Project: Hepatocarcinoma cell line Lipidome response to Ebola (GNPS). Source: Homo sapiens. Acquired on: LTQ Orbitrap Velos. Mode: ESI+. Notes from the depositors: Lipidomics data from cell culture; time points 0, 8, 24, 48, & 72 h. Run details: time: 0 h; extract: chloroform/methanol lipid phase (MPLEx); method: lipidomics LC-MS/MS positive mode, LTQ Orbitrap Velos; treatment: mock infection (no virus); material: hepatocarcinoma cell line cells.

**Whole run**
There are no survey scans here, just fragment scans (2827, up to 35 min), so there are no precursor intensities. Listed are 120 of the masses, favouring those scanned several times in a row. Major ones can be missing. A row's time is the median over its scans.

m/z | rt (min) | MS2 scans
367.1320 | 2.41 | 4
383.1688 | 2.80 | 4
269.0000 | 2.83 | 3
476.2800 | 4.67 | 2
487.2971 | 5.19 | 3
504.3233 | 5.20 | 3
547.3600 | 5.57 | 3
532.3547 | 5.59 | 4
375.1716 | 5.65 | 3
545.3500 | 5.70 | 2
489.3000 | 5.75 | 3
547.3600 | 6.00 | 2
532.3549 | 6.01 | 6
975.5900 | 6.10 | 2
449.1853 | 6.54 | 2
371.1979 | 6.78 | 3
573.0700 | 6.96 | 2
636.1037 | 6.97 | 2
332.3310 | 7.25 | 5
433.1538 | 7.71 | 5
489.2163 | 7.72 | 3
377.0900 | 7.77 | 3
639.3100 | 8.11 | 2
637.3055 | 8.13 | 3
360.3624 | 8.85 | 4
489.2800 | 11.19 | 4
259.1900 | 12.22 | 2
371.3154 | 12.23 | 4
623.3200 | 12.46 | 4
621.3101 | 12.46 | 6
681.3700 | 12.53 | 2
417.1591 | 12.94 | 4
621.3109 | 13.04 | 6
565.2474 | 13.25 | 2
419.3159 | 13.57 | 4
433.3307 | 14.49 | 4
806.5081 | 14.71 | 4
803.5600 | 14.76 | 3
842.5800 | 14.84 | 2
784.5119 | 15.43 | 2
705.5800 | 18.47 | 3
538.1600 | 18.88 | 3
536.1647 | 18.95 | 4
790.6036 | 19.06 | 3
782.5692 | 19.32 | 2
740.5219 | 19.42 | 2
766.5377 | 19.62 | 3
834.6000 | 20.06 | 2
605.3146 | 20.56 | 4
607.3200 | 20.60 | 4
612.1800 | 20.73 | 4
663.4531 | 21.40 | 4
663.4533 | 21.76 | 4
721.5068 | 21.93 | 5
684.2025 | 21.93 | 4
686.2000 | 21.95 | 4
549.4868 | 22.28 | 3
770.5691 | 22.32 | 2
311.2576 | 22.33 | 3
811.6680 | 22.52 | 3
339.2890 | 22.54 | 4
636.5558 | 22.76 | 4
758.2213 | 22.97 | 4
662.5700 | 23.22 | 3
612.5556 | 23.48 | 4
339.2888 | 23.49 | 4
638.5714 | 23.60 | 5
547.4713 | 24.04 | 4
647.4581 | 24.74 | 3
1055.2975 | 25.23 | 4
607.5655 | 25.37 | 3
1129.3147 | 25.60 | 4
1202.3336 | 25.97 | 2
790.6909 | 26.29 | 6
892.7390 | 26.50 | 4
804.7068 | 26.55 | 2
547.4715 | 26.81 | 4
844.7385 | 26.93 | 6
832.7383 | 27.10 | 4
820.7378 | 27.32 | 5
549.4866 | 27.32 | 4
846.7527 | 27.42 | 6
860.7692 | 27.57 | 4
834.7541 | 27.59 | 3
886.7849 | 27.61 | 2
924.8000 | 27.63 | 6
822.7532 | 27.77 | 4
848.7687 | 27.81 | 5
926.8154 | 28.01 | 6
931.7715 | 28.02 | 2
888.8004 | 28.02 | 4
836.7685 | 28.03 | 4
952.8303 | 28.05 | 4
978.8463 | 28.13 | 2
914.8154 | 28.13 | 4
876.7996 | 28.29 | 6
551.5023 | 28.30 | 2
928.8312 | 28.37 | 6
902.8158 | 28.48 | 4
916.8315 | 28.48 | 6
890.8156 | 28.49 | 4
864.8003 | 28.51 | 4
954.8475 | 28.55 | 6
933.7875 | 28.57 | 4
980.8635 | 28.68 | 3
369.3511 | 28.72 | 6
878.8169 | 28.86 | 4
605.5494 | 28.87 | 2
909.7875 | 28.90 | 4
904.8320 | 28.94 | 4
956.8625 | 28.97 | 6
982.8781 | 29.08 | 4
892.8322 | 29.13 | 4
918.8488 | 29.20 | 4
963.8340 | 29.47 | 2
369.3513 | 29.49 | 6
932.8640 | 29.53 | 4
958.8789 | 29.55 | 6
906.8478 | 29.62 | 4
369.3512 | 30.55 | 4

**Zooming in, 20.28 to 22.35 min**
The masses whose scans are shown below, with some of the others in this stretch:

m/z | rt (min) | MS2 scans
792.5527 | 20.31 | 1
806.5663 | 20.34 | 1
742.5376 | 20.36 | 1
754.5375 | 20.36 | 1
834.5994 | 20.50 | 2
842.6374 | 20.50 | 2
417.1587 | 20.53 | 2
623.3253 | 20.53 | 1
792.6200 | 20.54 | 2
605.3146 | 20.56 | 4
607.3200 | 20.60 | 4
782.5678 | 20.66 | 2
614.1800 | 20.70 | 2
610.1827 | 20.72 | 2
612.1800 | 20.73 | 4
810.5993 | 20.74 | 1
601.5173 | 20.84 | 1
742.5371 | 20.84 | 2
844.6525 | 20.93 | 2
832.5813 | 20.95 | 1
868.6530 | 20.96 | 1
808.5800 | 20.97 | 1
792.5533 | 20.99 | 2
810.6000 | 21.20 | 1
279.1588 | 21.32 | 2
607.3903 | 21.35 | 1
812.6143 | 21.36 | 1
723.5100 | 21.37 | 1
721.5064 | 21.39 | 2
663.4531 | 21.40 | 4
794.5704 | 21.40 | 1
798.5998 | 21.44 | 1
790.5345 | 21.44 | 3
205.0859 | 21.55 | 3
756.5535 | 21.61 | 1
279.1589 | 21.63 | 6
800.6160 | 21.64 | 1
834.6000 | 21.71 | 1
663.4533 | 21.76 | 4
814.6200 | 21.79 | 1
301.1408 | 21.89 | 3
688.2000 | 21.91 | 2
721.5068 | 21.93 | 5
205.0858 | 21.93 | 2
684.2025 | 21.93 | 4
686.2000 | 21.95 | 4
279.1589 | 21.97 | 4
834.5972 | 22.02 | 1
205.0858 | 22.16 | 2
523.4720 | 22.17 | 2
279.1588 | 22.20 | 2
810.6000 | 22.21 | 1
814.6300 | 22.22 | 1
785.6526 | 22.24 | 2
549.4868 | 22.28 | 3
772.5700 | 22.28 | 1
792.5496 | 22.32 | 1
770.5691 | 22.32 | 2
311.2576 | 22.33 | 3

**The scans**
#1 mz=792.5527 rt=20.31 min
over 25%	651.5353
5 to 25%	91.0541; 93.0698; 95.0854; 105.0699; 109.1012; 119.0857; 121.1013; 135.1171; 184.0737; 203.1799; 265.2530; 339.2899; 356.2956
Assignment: The ion is C45H79NO8P+. Class: Glycerophospholipids.
Fragment ions: 91.0541: C7H7+; 93.0698: C7H9+; 95.0854: C7H11+; 105.0699: C8H9+; 109.1012: C8H13+; 119.0857: C9H11+; 121.1013: C9H13+; 135.1171: C10H15+; 184.0737: C5H15NO4P+; 203.1799: C15H23+; 265.2530: C18H33O+; 339.2899: C21H39O3+; 356.2956: C24H38NO+; 651.5353: C43H71O4+

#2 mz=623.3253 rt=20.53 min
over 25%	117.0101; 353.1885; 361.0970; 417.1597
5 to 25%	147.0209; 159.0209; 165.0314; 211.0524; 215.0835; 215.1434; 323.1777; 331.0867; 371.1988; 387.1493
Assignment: Ion formula probably C33H53O7P2+. Another ion of the same compound would help confirm this.
Fragment ions: 147.0209: C5H8O3P+; 159.0209: C6H8O3P+; 165.0314: C5H10O4P+; 211.0524: C10H12O3P+; 215.0835: C10H16O3P+; 215.1434: C15H19O+; 323.1777: C18H28O3P+; 331.0867: C14H21O5P2+; 353.1885: C19H30O4P+; 361.0970: C15H23O6P2+; 387.1493: C18H29O5P2+; 417.1597: C19H31O6P2+

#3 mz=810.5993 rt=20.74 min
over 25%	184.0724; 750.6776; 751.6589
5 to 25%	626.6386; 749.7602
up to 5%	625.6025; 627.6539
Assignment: Fragments are those of a phosphatidylcholine. Mass fits PC 38:4, C46H84NO8P, as [M+H]+.

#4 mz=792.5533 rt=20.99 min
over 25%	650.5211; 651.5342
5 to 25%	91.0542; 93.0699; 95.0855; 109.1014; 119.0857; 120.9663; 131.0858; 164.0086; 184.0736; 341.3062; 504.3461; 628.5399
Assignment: The ion is C45H79NO8P+. Class: Glycerophospholipids.
Fragment ions: 91.0542: C7H7+; 93.0699: C7H9+; 95.0855: C7H11+; 109.1014: C8H13+; 119.0857: C9H11+; 131.0858: C10H11+; 184.0736: C5H15NO4P+; 341.3062: C21H41O3+; 504.3461: C26H51NO6P+; 651.5342: C43H71O4+

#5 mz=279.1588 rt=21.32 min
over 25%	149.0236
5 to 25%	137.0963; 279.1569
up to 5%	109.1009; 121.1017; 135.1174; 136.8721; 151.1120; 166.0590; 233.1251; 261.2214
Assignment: Tentatively Dibutyl phthalate, CCCCOC(=O)c1ccccc1C(=O)OCCCC or a related isomer (C16H22O4, [M+H]+). Class: Benzene and substituted derivatives.
Fragment ions: 137.0963: C9H13O+; 149.0236: C8H5O3+; 279.1569: precursor

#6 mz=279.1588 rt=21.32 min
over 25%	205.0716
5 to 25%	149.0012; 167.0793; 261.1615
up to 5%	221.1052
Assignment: The ion is C16H23O4+. This scan alone may not settle the call. Much of the strong signal is not assigned to this ion.

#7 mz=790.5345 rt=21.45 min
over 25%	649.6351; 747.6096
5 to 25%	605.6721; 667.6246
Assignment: Ion formula probably C43H78NNaO8P+. This scan alone may not settle the call. Much of the strong signal is not assigned to this ion.

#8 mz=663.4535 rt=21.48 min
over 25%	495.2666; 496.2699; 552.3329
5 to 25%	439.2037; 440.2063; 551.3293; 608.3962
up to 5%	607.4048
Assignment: [M+H]+ of C42H63O4P, probably Tris(2,4-di-tert-butylphenyl)phosphate, CC(C)(C)c1ccc(OP(=O)(Oc2ccc(C(C)(C)C)cc2C(C)(C)C)Oc2ccc(C(C)(C)C)cc2C(C)(C)C)c(C(C)(C)C)c1.

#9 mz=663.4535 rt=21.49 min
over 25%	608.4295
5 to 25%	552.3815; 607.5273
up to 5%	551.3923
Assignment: The ion is C42H64O4P+. This scan alone may not settle the call.

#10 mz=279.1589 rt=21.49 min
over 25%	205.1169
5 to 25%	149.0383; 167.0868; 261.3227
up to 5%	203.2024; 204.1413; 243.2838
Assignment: Ion formula probably C16H23O4+. Much of the strong signal is not assigned to this ion.

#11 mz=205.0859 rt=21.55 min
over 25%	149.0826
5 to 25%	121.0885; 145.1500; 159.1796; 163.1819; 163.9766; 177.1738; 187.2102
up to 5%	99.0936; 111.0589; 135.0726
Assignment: Ion formula probably C12H13O3+. This scan alone may not settle the call. Much of the strong signal is not assigned to this ion.

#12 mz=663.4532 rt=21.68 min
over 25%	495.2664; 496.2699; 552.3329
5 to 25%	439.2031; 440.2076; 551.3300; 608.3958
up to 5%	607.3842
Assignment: [M+H]+ of C42H63O4P, probably Tris(2,4-di-tert-butylphenyl)phosphate, CC(C)(C)c1ccc(OP(=O)(Oc2ccc(C(C)(C)C)cc2C(C)(C)C)Oc2ccc(C(C)(C)C)cc2C(C)(C)C)c(C(C)(C)C)c1.

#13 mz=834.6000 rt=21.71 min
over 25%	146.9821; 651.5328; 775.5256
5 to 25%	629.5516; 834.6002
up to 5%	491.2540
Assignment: Ion formula probably C46H86NNaO8P+. Class: Glycerophospholipids.
Fragment ions: 146.9821: C2H5NaO4P+; 629.5516: C41H73O4+; 775.5256: C43H77NaO8P+; 834.6002: precursor

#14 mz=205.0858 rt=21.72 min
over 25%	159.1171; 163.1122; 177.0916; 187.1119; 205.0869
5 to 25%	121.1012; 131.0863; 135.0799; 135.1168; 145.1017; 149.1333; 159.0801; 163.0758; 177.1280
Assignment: Ion formula probably C12H13O3+. This scan alone may not settle the call.

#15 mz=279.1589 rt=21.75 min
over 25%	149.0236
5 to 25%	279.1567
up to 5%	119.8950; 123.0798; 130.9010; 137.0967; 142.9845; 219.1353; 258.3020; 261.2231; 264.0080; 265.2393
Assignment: Ion C16H23O4+, likely [M+H]+ of C16H22O4; structure open. Class: Benzene and substituted derivatives. This scan alone may not settle the call.
Chance of each structure for C16H22O4 [M+H]+: Dibutyl phthalate, CCCCOC(=O)c1ccccc1C(=O)OCCCC, p=0.29; Diisobutyl phthalate, CC(C)COC(=O)c1ccccc1C(=O)OCC(C)C, p=0.08; Octyl hydrogen phthalate, CCCCCCCCOC(=O)c1ccccc1C(=O)O, p=0.05; Butyl isobutyl phthalate, CCCCOC(=O)c1ccccc1C(=O)OCC(C)C, p=0.03; none of these, p=0.55
Fragment ions: 137.0967: C9H13O+; 149.0236: C8H5O3+; 279.1567: precursor

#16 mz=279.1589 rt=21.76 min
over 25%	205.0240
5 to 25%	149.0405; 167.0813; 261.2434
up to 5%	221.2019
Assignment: The ion is C16H23O4+. This scan alone may not settle the call. Much of the strong signal is not assigned to this ion.

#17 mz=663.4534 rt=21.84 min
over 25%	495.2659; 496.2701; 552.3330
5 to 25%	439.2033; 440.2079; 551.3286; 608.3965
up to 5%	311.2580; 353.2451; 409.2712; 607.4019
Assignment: [M+H]+ of C42H63O4P, probably Tris(2,4-di-tert-butylphenyl)phosphate, CC(C)(C)c1ccc(OP(=O)(Oc2ccc(C(C)(C)C)cc2C(C)(C)C)Oc2ccc(C(C)(C)C)cc2C(C)(C)C)c(C(C)(C)C)c1.

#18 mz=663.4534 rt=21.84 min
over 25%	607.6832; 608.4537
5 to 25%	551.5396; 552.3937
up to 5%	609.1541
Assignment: The ion is C42H64O4P+. This scan alone may not settle the call. Much of the strong signal is not assigned to this ion.

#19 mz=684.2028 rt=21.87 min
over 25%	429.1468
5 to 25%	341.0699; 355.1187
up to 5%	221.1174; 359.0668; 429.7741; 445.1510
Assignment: Reads as siloxane background ion. This scan alone may not settle the call.

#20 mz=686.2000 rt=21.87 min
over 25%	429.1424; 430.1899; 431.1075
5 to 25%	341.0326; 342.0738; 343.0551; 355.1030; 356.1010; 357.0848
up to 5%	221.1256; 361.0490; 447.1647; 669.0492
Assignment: Reads as siloxane background ion. This scan alone may not settle the call.

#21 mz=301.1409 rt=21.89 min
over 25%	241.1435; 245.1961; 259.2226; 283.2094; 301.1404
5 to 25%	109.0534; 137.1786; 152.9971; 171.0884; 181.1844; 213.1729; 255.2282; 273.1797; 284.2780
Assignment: Ion formula probably C16H22NaO4+.

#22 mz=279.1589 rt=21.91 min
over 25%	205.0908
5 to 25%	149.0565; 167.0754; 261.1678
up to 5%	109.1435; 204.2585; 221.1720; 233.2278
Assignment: Ion C16H23O4+, likely [M+H]+ of C16H22O4; structure open. Much of the strong signal is not assigned to this ion.

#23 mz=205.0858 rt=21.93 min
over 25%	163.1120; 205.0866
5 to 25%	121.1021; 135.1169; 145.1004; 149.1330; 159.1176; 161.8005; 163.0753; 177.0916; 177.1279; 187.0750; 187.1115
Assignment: Ion formula probably C12H13O3+. This scan alone may not settle the call.

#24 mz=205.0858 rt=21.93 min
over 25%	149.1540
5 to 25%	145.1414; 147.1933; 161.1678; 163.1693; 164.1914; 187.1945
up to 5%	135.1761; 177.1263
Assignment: Ion formula probably C12H13O3+. Much of the strong signal is not assigned to this ion.

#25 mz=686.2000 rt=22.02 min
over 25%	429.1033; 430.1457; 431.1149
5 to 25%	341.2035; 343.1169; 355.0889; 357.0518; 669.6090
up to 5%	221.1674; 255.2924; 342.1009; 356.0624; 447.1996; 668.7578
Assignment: Reads as siloxane background ion. This scan alone may not settle the call.

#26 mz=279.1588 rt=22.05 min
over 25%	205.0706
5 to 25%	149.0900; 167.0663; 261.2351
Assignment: The ion is C16H23O4+. This scan alone may not settle the call. Much of the strong signal is not assigned to this ion.

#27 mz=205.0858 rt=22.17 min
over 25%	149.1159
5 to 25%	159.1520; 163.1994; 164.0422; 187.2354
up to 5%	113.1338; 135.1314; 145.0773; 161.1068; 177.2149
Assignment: The ion is C12H13O3+. May be an in-source fragment. Much of the strong signal is not assigned to this ion.

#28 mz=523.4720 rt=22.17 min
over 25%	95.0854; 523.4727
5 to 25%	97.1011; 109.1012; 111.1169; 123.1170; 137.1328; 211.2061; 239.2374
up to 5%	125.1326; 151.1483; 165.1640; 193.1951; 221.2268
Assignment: Ion formula probably C33H63O4+.
Fragment ions: 95.0854: C7H11+; 97.1011: C7H13+; 109.1012: C8H13+; 111.1169: C8H15+; 123.1170: C9H15+; 125.1326: C9H17+; 137.1328: C10H17+; 151.1483: C11H19+; 193.1951: C14H25+; 211.2061: C14H27O+; 221.2268: C16H29+; 239.2374: C16H31O+; 523.4727: precursor

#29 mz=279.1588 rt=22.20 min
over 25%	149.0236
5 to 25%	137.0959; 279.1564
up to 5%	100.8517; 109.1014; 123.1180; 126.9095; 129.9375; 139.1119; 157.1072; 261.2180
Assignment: Tentatively Dibutyl phthalate, CCCCOC(=O)c1ccccc1C(=O)OCCCC or a related isomer (C16H22O4, [M+H]+). Class: Benzene and substituted derivatives.
Fragment ions: 137.0959: C9H13O+; 149.0236: C8H5O3+; 279.1564: precursor

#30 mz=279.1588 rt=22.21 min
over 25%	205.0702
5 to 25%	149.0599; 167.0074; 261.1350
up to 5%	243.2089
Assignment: Ion formula probably C16H23O4+. Much of the strong signal is not assigned to this ion.

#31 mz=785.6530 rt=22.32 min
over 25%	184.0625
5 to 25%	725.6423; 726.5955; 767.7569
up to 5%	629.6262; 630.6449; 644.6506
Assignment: Probably SM 40:2;O2, C45H89N2O6P, as [M+H]+.
Fragment ions: 184.0625: C11H8N2O+•

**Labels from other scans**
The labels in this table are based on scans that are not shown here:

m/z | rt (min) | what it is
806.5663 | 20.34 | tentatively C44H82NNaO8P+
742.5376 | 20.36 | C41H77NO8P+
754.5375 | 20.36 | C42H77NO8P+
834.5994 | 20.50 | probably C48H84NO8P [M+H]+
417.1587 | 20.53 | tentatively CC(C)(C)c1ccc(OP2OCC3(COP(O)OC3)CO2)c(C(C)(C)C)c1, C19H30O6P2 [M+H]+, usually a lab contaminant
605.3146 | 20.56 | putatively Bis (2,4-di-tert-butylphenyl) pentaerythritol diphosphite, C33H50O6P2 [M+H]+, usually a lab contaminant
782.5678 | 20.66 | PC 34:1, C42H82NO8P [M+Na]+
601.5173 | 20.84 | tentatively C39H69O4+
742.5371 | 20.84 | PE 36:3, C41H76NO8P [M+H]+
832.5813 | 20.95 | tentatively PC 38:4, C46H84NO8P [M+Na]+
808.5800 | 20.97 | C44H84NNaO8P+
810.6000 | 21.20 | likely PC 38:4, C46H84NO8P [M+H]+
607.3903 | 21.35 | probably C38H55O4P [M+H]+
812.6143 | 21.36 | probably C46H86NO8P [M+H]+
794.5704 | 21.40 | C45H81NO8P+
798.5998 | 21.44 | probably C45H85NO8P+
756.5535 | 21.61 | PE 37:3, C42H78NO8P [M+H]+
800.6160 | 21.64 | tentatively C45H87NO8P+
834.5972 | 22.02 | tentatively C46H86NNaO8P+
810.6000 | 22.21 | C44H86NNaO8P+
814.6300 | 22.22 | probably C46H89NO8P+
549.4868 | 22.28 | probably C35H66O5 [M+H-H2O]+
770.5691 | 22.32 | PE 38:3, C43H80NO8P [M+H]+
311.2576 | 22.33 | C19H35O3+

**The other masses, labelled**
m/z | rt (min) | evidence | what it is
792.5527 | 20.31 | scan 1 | C45H79NO8P+
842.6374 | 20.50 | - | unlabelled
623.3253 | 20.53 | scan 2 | tentatively C33H53O7P2+
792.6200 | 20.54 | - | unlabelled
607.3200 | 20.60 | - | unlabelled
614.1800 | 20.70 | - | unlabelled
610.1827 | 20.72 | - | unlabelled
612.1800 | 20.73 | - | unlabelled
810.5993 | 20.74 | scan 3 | PC 38:4, C46H84NO8P [M+H]+
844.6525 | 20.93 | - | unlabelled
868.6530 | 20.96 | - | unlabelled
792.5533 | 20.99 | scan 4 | C45H79NO8P+
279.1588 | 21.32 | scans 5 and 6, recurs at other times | tentatively Dibutyl phthalate or an isomer, C16H22O4 [M+H]+, usually a lab contaminant (perhaps background, or a peak's tail)
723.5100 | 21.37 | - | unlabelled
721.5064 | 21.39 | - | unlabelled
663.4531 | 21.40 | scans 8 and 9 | likely Tris(2,4-di-tert-butylphenyl)phosphate, C42H63O4P [M+H]+, usually a lab contaminant
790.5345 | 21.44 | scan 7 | tentatively C43H78NNaO8P+ (the spectrum may be mixed)
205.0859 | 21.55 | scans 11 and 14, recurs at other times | tentatively C12H13O3+ (the spectrum may be mixed) (perhaps background, or a peak's tail)
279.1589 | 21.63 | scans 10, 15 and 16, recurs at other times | probably C16H22O4 [M+H]+ (perhaps background, or a peak's tail)
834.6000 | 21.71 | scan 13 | tentatively C46H86NNaO8P+
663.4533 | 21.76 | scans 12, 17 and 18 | likely Tris(2,4-di-tert-butylphenyl)phosphate, C42H63O4P [M+H]+, usually a lab contaminant
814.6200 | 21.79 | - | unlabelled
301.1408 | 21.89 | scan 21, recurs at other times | tentatively C16H22NaO4+ (perhaps background, or a peak's tail)
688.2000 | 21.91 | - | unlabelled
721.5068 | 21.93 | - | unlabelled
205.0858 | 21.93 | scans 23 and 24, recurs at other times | tentatively C12H13O3+ (perhaps background, or a peak's tail)
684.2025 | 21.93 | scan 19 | probably a siloxane background ion
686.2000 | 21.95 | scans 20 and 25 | probably a siloxane background ion
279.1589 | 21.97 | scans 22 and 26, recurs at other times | probably C16H22O4 [M+H]+ (the spectrum may be mixed) (perhaps background, or a peak's tail)
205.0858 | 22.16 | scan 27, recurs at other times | probably C12H13O3+ (the spectrum may be mixed) (perhaps background, or a peak's tail)
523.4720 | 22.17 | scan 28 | tentatively C33H63O4+
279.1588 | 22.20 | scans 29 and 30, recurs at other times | tentatively Dibutyl phthalate or an isomer, C16H22O4 [M+H]+, usually a lab contaminant (perhaps background, or a peak's tail)
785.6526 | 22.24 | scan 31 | likely SM 40:2;O2, C45H89N2O6P [M+H]+
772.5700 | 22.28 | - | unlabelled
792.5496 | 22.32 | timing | probably [M+Na]+ of the molecule that gives 770.5691 (PE 38:3)

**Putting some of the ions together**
- At 22.32 min, 2 masses probably come from one molecule, PE 38:3 (C43H80NO8P): 770.5691 [M+H]+ and 792.5496 [M+Na]+.